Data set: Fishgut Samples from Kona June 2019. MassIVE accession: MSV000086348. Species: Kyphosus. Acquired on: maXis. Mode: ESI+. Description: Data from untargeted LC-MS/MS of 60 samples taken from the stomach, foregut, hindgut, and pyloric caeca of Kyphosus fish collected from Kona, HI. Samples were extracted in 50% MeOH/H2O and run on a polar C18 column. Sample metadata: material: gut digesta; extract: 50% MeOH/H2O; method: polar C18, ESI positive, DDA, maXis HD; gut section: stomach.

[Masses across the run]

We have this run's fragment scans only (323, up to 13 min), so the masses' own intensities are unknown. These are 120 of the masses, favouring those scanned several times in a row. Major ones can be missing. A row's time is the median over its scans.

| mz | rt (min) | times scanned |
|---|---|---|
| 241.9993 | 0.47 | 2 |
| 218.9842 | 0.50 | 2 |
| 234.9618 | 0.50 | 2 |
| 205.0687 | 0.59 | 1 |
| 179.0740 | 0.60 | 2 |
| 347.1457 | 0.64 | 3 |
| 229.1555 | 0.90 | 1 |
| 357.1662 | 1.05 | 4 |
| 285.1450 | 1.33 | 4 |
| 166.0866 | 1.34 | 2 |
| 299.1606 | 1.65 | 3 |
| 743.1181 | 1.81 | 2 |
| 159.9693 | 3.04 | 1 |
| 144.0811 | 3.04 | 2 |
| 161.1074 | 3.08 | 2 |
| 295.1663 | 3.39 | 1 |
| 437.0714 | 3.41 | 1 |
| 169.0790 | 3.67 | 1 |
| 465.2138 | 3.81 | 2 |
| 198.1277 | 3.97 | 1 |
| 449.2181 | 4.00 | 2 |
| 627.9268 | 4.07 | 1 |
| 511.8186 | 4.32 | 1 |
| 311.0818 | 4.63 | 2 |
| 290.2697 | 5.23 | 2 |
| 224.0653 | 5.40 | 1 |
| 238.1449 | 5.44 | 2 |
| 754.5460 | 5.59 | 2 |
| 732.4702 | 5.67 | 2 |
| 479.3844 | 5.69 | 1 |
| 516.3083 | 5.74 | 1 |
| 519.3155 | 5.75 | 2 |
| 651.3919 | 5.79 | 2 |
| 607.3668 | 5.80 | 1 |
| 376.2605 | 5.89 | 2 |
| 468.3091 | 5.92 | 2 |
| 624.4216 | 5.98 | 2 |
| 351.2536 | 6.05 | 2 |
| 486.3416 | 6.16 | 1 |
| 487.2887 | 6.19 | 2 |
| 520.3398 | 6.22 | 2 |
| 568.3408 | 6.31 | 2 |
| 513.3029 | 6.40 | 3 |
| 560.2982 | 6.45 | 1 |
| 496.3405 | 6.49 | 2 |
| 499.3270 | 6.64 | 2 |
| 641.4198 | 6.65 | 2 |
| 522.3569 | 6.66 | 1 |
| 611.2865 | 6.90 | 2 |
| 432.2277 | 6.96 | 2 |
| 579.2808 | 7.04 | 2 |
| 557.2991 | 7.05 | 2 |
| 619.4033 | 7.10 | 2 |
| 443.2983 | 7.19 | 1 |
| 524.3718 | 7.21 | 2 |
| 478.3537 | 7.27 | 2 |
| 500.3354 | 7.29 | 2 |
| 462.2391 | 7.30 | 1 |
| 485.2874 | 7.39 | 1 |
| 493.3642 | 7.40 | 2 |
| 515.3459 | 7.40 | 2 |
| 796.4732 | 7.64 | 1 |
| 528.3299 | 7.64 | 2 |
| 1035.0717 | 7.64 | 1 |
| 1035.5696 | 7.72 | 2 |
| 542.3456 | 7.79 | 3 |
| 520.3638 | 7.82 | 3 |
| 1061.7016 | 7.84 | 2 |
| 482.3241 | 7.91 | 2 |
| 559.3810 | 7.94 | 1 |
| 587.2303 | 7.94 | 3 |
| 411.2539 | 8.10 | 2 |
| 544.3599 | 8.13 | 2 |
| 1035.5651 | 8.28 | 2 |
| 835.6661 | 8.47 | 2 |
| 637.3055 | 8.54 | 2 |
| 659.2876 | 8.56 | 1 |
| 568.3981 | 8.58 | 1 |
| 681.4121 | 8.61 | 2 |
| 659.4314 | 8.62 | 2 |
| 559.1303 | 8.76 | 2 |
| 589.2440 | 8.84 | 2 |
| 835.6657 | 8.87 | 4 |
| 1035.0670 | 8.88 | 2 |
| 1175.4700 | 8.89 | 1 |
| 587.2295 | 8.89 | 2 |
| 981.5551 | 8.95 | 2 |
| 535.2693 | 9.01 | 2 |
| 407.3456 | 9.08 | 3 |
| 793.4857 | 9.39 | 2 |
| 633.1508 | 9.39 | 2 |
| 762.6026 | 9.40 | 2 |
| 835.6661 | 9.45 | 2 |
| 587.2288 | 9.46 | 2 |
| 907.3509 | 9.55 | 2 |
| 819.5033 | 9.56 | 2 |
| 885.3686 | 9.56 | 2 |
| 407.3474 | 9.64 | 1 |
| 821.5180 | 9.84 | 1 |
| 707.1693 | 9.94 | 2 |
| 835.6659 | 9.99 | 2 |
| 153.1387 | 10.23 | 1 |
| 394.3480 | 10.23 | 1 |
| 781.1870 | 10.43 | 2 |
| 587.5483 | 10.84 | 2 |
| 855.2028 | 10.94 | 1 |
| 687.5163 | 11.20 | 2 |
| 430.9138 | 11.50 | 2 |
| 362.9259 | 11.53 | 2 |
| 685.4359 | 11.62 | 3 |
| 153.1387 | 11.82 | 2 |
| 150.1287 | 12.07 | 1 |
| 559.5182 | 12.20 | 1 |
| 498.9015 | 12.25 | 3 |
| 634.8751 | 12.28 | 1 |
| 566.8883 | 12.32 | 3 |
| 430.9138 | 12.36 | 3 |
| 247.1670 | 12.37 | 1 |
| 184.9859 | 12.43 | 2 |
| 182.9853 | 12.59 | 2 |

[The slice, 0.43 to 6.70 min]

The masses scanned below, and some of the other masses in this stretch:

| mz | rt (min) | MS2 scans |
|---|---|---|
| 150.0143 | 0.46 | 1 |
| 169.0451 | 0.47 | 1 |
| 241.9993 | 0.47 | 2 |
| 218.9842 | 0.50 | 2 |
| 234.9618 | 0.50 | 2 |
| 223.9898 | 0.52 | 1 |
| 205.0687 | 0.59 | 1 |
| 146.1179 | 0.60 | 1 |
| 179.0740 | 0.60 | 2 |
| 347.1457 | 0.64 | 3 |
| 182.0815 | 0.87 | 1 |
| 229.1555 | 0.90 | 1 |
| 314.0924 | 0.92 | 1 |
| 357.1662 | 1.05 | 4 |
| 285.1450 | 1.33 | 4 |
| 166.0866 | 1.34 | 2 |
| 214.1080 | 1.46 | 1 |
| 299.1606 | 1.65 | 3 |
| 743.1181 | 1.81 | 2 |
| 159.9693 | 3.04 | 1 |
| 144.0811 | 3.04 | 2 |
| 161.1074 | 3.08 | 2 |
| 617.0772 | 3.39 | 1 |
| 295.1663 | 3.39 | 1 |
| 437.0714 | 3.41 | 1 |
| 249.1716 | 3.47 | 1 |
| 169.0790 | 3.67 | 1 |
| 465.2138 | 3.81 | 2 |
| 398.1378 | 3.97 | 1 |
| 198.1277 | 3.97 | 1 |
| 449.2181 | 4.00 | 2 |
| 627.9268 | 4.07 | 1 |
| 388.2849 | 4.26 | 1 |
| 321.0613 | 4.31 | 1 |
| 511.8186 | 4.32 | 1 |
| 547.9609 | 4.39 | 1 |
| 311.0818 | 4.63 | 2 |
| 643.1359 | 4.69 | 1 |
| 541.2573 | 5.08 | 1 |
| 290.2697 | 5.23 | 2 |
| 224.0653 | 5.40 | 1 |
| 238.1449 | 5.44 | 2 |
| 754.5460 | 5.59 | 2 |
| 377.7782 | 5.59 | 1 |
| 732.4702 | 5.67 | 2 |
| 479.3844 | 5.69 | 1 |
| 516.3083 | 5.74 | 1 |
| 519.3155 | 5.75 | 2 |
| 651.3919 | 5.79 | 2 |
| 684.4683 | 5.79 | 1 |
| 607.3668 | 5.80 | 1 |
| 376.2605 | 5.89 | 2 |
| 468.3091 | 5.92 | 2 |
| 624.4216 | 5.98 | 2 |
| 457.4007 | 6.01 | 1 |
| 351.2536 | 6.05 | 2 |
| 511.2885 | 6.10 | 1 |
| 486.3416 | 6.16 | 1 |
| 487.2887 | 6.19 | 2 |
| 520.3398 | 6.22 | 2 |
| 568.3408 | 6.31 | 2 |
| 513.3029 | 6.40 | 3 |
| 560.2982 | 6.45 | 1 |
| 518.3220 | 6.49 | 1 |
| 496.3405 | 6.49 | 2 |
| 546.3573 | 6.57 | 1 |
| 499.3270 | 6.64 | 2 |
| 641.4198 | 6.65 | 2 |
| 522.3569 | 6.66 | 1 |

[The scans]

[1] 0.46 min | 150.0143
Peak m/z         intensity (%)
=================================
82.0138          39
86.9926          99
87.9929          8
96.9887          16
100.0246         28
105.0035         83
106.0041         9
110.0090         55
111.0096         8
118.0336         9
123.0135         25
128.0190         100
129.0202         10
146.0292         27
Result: Likely magnesium adduct ion: MgC4H7O3Na+.

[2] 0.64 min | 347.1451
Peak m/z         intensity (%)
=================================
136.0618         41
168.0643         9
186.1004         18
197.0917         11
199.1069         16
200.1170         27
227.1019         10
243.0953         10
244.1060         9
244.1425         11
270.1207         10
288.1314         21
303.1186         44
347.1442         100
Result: [M+H]+ of C14H22N2O8, probably Porphyra-334, COC1=C(NC(C(=O)O)C(C)O)CC(O)(CO)CC1=NCC(=O)O. Class: Carboxylic acids and derivatives.
Fragment ions:
  m/z 197.0917 C9H13N2O3+
  m/z 244.1060 C10H16N2O5+•
  m/z 270.1207 C12H18N2O5+•
  m/z 288.1314 C12H20N2O6+•
  m/z 303.1186 C12H19N2O7+ (C2H4O lost)
  m/z 347.1442 C14H23N2O8+ (precursor)
Structure candidates for C14H22N2O8 [M+H]+, most likely first:
  72% Porphyra-334, COC1=C(NC(C(=O)O)C(C)O)CC(O)(CO)CC1=NCC(=O)O
  28% not listed

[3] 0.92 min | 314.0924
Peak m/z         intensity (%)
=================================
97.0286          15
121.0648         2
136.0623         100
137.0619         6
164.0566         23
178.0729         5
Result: [M+H]+ of C11H15N5O4S, probably 5'-Deoxy-5'-(methylsulfinyl)adenosine, C[S+]([O-])CC1OC(n2cnc3c(N)ncnc32)C(O)C1O.
Fragment ions:
  m/z 97.0286 C5H5O2+
  m/z 136.0623 C5H6N5+ protonated adenine
  m/z 164.0566 C6H6N5O+
  m/z 178.0729 C7H8N5O+
Structure candidates for C11H15N5O4S [M+H]+, most likely first:
  71% 5'-Deoxy-5'-(methylsulfinyl)adenosine, C[S+]([O-])CC1OC(n2cnc3c(N)ncnc32)C(O)C1O
  29% not listed

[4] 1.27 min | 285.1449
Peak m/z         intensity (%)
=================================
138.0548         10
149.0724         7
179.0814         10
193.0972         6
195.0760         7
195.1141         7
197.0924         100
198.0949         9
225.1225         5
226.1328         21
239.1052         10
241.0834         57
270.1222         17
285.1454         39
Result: C13H20N2O5, [M+H]+: Palythene or an isomer (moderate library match). CC=CNC1=C(OC)C(=NCC(=O)O)CC(O)(CO)C1 Alternative with the same formula: CCC=NC1=C(OC)C(=NCC(=O)O)CC(O)(CO)C1.
Fragment ions:
  m/z 138.0548 C7H8NO2+
  m/z 179.0814 C9H11N2O2+
  m/z 195.1141 C10H15N2O2+ (C3H6O3 lost)
  m/z 197.0924 C9H13N2O3+ (C4H8O2 lost)
  m/z 241.0834 C10H13N2O5+ (C3H8 lost)
  m/z 270.1222 C12H18N2O5+•
  m/z 285.1454 C13H21N2O5+ (precursor)

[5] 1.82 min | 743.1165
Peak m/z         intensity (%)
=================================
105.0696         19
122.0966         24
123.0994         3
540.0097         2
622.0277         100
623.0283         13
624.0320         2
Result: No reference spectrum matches. No confident formula. By mass alone: 122.0966 C8H12N+, 105.0696 C8H9+.

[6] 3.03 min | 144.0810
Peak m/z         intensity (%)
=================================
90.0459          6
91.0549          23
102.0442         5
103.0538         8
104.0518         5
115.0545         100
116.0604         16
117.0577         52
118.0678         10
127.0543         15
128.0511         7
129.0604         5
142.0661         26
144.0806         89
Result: The ion is C10H10N+. Class: Indoles and derivatives.
Fragment ions:
  m/z 91.0549 C7H7+ (C3H3N lost)
  m/z 103.0538 C8H7+ (C2H3N lost)
  m/z 115.0545 C9H7+ (CH3N lost)
  m/z 117.0577 C8H7N+•
  m/z 127.0543 C10H7+ (NH3 lost)
  m/z 144.0806 C10H10N+ (precursor)

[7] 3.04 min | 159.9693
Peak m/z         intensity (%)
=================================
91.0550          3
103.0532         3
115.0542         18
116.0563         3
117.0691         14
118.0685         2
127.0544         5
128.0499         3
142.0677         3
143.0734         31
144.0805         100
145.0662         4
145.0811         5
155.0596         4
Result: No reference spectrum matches. No confident formula.

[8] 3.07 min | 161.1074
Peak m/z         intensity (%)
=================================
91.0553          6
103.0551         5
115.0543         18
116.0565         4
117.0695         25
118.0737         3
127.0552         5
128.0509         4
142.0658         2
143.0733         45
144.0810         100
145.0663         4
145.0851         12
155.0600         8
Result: [M+H]+ of C10H12N2, probably Tryptamine, NCCc1c[nH]c2ccccc12.
Fragment ions:
  m/z 91.0553 C7H7+ (C3H6N2 lost)
  m/z 103.0551 C8H7+ (C2H6N2 lost)
  m/z 115.0543 C9H7+ (CH6N2 lost)
  m/z 117.0695 C9H9+ (CH4N2 lost)
  m/z 143.0733 C10H9N+•
  m/z 144.0810 C10H10N+ (NH3 lost)
Structure candidates for C10H12N2 [M+H]+, most likely first:
  83% Tryptamine, NCCc1c[nH]c2ccccc12
  17% not listed

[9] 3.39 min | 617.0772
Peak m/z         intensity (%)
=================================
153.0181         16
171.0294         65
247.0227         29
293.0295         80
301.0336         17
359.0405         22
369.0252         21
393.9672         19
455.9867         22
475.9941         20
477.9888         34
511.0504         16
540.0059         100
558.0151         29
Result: Tentative composition C27H21O17+.
Fragment ions:
  m/z 153.0181 C7H5O4+
  m/z 171.0294 C7H7O5+
  m/z 293.0295 C13H9O8+
  m/z 301.0336 C15H9O7+
  m/z 359.0405 C17H11O9+
  m/z 393.9672 C11H6O16+•
  m/z 511.0504 C24H15O13+
Structure candidates for C27H22O18 [M+H-H2O]+, most likely first:
  11% Corilagin, O=C(OC1OC2COC(=O)c3cc(O)c(O)c(O)c3-c3c(cc(O)c(O)c3O)C(=O)OC(C2O)C1O)c1cc(O)c(O)c(O)c1
  89% not listed

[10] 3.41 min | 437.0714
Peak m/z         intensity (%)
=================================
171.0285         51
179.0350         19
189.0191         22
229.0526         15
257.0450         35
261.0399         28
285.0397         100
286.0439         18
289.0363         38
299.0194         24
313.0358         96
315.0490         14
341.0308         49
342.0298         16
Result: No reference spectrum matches. No confident formula. Precursor loses C6H8O6 to 261.0399.

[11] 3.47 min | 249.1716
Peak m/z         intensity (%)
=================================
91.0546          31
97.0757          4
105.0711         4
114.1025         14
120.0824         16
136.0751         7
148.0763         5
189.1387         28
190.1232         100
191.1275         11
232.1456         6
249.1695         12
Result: Likely formula C13H20N4O ([M+H]+, ion C13H21N4O+).
Fragment ions:
  m/z 91.0546 C7H7+
  m/z 97.0757 C5H9N2+
  m/z 114.1025 C5H12N3+
  m/z 136.0751 C8H10NO+
  m/z 148.0763 C9H10NO+
  m/z 189.1387 C12H17N2+ (CH4N2O lost)
  m/z 190.1232 C12H16NO+ (CH5N3 lost)
  m/z 232.1456 C13H18N3O+ (NH3 lost)
  m/z 249.1695 C13H21N4O+ (precursor)
Structure candidates for C13H20N4O [M+H]+, most likely first:
  41% N-[4-(diaminomethylideneamino)butyl]-2-phenylacetamide, NC(N)=NCCCCNC(=O)Cc1ccccc1
  4% Cc1ccc(C(=O)NCCCCNC(=N)N)cc1
  55% not listed

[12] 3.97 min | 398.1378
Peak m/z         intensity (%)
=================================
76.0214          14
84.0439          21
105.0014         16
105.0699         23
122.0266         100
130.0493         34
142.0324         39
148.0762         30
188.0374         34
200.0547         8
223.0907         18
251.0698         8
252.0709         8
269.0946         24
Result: Likely formula C17H23N3O6S ([M+H]+, ion C17H24N3O6S+).
Fragment ions:
  m/z 76.0214 C2H6NS+
  m/z 84.0439 C4H6NO+
  m/z 105.0014 C3H5O2S+
  m/z 105.0699 C8H9+
  m/z 122.0266 C3H8NO2S+
  m/z 130.0493 C5H8NO3+
  m/z 142.0324 C6H8NOS+
  m/z 148.0762 C9H10NO+
  m/z 188.0374 C7H10NO3S+
  m/z 200.0547 C8H10NO5+
  m/z 223.0907 C11H15N2OS+
  m/z 269.0946 C12H17N2O3S+
Structure candidates for C17H23N3O6S [M+H]+, most likely first:
  16% NC(CCC(=O)NC(CSC(=O)NCCc1ccccc1)C(=O)O)C(=O)O (in silico)
  84% not listed

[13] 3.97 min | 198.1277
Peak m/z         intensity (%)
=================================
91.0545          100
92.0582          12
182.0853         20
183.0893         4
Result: The ion is C14H16N+.
Fragment ions:
  m/z 91.0545 C7H7+

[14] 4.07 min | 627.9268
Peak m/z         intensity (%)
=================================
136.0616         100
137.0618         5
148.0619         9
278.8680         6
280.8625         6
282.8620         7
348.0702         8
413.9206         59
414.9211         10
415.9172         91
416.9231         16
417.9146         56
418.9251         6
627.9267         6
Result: Likely inorganic or metal-containing ion.

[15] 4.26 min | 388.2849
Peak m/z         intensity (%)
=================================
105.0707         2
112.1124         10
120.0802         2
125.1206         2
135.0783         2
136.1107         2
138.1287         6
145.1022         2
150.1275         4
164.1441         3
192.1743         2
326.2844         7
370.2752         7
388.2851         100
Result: The ion is C24H38NO3+.
Fragment ions:
  m/z 105.0707 C8H9+
  m/z 112.1124 C7H14N+
  m/z 120.0802 C8H10N+
  m/z 138.1287 C9H16N+
  m/z 145.1022 C11H13+
  m/z 150.1275 C10H16N+
  m/z 164.1441 C11H18N+
  m/z 192.1743 C13H22N+
  m/z 326.2844 C23H36N+ (CH2O3 lost)
  m/z 370.2752 C24H36NO2+ (H2O lost)
  m/z 388.2851 C24H38NO3+ (precursor)

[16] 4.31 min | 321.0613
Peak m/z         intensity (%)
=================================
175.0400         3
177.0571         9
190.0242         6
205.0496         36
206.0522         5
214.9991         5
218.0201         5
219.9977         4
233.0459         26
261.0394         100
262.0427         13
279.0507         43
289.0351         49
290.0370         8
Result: Likely formula C15H12O8 ([M+H]+, ion C15H13O8+).
Fragment ions:
  m/z 205.0496 C11H9O4+
  m/z 233.0459 C12H9O5+ (C3H4O3 lost)
  m/z 261.0394 C13H9O6+ (C2H4O2 lost)
  m/z 279.0507 C13H11O7+ (C2H2O lost)
  m/z 289.0351 C14H9O7+ (CH4O lost)

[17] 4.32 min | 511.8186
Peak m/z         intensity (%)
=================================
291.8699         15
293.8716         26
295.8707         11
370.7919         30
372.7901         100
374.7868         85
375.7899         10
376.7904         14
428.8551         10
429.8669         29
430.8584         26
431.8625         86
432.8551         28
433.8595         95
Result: Likely inorganic or metal-containing ion.

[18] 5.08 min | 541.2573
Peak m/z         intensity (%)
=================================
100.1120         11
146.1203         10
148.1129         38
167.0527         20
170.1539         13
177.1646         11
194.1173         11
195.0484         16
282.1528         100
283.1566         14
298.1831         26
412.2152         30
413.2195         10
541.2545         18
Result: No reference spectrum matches. No confident formula. Precursor loses C5H7NO3 to 412.2152. By mass alone: 148.1129 C10H14N+, 100.1120 C6H14N+.

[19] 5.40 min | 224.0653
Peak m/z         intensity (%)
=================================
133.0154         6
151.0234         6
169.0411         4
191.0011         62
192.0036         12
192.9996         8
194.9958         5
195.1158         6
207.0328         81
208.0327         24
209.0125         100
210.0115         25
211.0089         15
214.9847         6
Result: Likely metal adduct ion.

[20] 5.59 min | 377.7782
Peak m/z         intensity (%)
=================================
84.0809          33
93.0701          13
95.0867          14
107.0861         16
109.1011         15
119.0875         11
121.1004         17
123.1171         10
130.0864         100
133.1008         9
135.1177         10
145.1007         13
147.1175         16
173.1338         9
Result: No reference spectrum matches. No confident formula. By mass alone: 147.1175 C11H15+, 145.1007 C11H13+, 135.1177 C10H15+, 133.1008 C10H13+, 130.0864 C6H12NO2+, 123.1171 C9H15+, 109.1011 C8H13+, 107.0861 C8H11+, 93.0701 C7H9+, 84.0809 C5H10N+. Often a marker: 84.0809 (lysine or pipecolate immonium); isomers are possible.

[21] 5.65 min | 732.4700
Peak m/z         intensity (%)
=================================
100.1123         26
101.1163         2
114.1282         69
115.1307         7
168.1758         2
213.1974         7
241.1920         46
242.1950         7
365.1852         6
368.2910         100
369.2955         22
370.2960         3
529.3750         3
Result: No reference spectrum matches. No confident formula. By mass alone: 114.1282 C7H16N+, 100.1123 C6H14N+.

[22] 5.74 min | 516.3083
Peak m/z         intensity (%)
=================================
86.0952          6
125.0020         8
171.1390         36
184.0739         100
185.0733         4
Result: Tentative composition C26H47NO7P+. Class: Glycerophospholipids.
Fragment ions:
  m/z 171.1390 C10H19O2+
  m/z 184.0739 C5H15NO4P+

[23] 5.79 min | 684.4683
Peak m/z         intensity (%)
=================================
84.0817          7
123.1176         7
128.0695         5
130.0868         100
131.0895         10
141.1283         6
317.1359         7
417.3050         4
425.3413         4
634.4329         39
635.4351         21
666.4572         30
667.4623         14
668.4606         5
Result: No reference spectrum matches. Tentative formulas, best first: C41H66NO5S+, score 0.33. Precursor loses H2O to 666.4572. By mass alone: 141.1283 C9H17O+, 130.0868 C6H12NO2+, 123.1176 C9H15+, 84.0817 C5H10N+.

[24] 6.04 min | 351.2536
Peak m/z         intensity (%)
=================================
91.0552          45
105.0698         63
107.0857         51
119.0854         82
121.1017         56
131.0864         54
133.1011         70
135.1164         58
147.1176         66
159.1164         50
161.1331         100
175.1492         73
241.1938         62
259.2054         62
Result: The ion is C21H35O4+.
Fragment ions:
  m/z 91.0552 C7H7+
  m/z 105.0698 C8H9+
  m/z 107.0857 C8H11+
  m/z 119.0854 C9H11+
  m/z 121.1017 C9H13+
  m/z 131.0864 C10H11+
  m/z 133.1011 C10H13+
  m/z 135.1164 C10H15+
  m/z 147.1176 C11H15+
  m/z 159.1164 C12H15+
  m/z 161.1331 C12H17+
  m/z 175.1492 C13H19+
  m/z 259.2054 C18H27O+ (C3H8O3 lost)

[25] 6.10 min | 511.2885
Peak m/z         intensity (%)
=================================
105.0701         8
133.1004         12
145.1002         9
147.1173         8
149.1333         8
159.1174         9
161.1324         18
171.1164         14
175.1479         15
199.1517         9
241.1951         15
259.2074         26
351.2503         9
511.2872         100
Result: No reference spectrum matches. No confident formula. By mass alone: 171.1164 C13H15+, 161.1324 C12H17+, 159.1174 C12H15+, 149.1333 C11H17+, 147.1173 C11H15+, 105.0701 C8H9+.

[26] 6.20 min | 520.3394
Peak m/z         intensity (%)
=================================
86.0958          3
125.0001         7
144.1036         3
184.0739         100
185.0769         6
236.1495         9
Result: Likely the lipid LPC 18:2 (C26H50NO7P, [M+H]+).
Fragment ions:
  m/z 125.0001 C2H6O4P+
  m/z 184.0739 C5H15NO4P+

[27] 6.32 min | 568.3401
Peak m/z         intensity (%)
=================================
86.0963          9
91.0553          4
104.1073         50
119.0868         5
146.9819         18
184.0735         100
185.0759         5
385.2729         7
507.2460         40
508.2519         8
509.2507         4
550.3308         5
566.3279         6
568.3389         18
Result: Likely the lipid LPC 22:6 (C30H50NO7P, [M+H]+).
Fragment ions:
  m/z 86.0963 C5H12N+
  m/z 91.0553 C7H7+
  m/z 104.1073 C5H14NO+
  m/z 184.0735 C5H15NO4P+
  m/z 550.3308 C30H49NO6P+ (H2O lost)
  m/z 568.3389 C30H51NO7P+ (precursor)

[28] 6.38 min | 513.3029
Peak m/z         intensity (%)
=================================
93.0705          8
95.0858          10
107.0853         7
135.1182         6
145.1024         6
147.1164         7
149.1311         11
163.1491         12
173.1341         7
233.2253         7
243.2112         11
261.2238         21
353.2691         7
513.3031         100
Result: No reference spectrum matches. No confident formula. By mass alone: 163.1491 C12H19+, 147.1164 C11H15+, 107.0853 C8H11+, 95.0858 C7H11+, 93.0705 C7H9+.

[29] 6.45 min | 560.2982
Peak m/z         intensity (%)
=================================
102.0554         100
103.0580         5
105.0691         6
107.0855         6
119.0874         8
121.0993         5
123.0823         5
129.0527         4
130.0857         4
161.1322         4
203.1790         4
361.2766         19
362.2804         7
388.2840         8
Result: Likely formula C27H46NO9P ([M+H]+, ion C27H47NO9P+).
Fragment ions:
  m/z 102.0554 C4H8NO2+
  m/z 105.0691 C8H9+
  m/z 107.0855 C8H11+
  m/z 130.0857 C6H12NO2+
  m/z 361.2766 C26H35N+•
  m/z 388.2840 C24H38NO3+
Structure candidates for C27H46NO9P [M+H]+, most likely first:
  5% CCCCCC=CCC=CCC=CCC=CCCCC(=O)OC(CO)COP(=O)(O)OCCNCC(=O)O (in silico)
  5% CCCCCC=CCC=CCC=CCC=CCCCC(=O)OC(CO)COP(=O)(O)OCC(N)C(=O)OC (in silico)
  90% not listed

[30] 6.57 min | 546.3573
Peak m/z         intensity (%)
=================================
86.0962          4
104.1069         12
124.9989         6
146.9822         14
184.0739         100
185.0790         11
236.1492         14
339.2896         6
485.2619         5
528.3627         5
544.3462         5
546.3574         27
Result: Likely the lipid LPC 20:3 (C28H52NO7P, [M+H]+).
Fragment ions:
  m/z 86.0962 C5H12N+
  m/z 104.1069 C5H14NO+
  m/z 184.0739 C5H15NO4P+
  m/z 339.2896 C21H39O3+
  m/z 546.3574 C28H53NO7P+ (precursor)

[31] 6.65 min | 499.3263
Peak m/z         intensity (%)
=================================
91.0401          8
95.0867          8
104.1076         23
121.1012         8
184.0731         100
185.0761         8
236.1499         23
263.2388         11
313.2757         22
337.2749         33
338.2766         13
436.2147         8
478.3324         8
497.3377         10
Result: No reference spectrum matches. No confident formula. Precursor loses C6H10O5 to 337.2749. By mass alone: 121.1012 C9H13+, 104.1076 C5H14NO+. Often a marker: 104.1076 (choline); isomers are possible.

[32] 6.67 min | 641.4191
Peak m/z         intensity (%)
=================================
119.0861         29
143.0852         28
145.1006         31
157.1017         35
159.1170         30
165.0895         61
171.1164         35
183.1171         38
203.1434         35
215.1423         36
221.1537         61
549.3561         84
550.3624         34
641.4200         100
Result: Tentative composition C40H58NaO5+. Another ion of the same compound would help confirm this.
Fragment ions:
  m/z 119.0861 C9H11+
  m/z 143.0852 C11H11+
  m/z 145.1006 C11H13+
  m/z 157.1017 C12H13+
  m/z 159.1170 C12H15+
  m/z 165.0895 C8H14NaO2+
  m/z 171.1164 C13H15+
  m/z 183.1171 C14H15+
  m/z 203.1434 C14H19O+
  m/z 215.1423 C15H19O+
  m/z 221.1537 C14H21O2+
  m/z 641.4200 C40H58NaO5+ (precursor)

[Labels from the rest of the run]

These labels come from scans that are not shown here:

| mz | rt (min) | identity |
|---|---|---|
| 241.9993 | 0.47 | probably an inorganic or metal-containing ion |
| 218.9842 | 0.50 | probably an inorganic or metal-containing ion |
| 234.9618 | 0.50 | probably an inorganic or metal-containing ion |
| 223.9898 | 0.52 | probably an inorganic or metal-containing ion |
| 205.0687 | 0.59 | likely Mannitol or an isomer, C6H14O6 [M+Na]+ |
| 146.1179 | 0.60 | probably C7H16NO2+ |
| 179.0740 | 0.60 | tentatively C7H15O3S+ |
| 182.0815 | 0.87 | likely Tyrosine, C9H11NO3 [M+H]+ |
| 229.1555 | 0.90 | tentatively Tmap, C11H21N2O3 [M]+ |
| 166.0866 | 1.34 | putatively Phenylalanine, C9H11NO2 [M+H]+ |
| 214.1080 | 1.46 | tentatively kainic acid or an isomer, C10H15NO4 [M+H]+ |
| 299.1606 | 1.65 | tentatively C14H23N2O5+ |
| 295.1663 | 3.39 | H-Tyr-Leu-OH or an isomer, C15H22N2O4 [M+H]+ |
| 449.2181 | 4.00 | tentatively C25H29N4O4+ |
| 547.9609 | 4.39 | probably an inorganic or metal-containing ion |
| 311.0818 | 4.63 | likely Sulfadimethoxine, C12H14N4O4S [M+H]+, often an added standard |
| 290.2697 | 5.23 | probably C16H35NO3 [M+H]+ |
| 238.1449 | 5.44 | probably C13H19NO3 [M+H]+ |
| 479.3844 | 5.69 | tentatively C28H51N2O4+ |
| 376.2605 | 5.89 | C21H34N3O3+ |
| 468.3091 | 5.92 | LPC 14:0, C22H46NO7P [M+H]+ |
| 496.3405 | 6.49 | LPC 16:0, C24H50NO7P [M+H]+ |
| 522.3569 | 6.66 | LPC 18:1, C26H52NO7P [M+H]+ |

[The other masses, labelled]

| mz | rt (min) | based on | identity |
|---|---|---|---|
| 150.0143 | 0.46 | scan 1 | probably a magnesium adduct ion |
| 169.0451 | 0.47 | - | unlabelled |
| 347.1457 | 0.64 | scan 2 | likely Porphyra-334, C14H22N2O8 [M+H]+ |
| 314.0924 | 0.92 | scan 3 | likely 5'-Deoxy-5'-(methylsulfinyl)adenosine, C11H15N5O4S [M+H]+ |
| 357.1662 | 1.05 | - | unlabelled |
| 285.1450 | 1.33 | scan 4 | tentatively Palythene or an isomer, C13H20N2O5 [M+H]+ |
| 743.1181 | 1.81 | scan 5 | unlabelled |
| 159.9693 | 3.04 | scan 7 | unlabelled |
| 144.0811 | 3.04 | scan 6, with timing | probably [M+H-NH3]+ of the molecule that gives 161.1074 (likely Tryptamine) |
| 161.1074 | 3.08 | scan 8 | likely Tryptamine, C10H12N2 [M+H]+ |
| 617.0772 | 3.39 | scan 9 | tentatively C27H21O17+ |
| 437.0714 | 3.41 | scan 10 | unlabelled |
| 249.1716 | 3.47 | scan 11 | probably C13H20N4O [M+H]+ |
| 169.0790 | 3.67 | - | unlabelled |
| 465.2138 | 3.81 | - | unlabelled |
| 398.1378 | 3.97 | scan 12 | probably C17H23N3O6S [M+H]+ |
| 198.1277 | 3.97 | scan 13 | C14H16N+ |
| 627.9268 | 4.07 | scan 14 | probably an inorganic or metal-containing ion |
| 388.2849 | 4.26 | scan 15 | C24H38NO3+ |
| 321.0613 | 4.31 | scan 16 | probably C15H12O8 [M+H]+ |
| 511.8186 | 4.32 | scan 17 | probably an inorganic or metal-containing ion |
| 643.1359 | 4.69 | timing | probably [2M+Na]+ of the molecule that gives 311.0818 (likely Sulfadimethoxine), often an added standard |
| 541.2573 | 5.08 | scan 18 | unlabelled |
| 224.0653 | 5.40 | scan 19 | probably a metal adduct ion |
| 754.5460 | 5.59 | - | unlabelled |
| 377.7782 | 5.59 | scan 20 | unlabelled |
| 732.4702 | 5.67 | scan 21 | unlabelled |
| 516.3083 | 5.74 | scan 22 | tentatively C26H47NO7P+ |
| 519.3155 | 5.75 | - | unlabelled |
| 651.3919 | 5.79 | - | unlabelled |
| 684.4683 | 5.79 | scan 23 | unlabelled |
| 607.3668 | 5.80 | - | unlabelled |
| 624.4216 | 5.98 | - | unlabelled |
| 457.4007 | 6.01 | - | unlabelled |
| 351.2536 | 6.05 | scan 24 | C21H35O4+ |
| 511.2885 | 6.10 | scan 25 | unlabelled |
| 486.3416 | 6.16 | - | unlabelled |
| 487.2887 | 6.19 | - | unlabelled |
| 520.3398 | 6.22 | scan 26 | likely LPC 18:2, C26H50NO7P [M+H]+ |
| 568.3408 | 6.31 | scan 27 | likely LPC 22:6, C30H50NO7P [M+H]+ |
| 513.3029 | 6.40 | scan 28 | unlabelled |
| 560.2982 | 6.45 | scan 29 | probably C27H46NO9P [M+H]+ |
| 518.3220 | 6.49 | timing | probably [M+Na]+ of the molecule that gives 496.3405 (LPC 16:0) |
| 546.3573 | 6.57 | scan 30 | likely LPC 20:3, C28H52NO7P [M+H]+ |
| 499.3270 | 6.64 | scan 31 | unlabelled |
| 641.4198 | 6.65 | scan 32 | tentatively C40H58NaO5+ |

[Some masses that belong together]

- At 3.08 min, 2 masses probably come from one molecule, likely Tryptamine (C10H12N2): 161.1074 [M+H]+ and 144.0811 [M+H-NH3]+.
- At 4.63 min, 2 masses probably come from one molecule, likely Sulfadimethoxine (C12H14N4O4S), often an added standard: 311.0818 [M+H]+ and 643.1359 [2M+Na]+.
- At 6.49 min, 2 masses probably come from one molecule, LPC 16:0 (C24H50NO7P): 496.3405 [M+H]+ and 518.3220 [M+Na]+.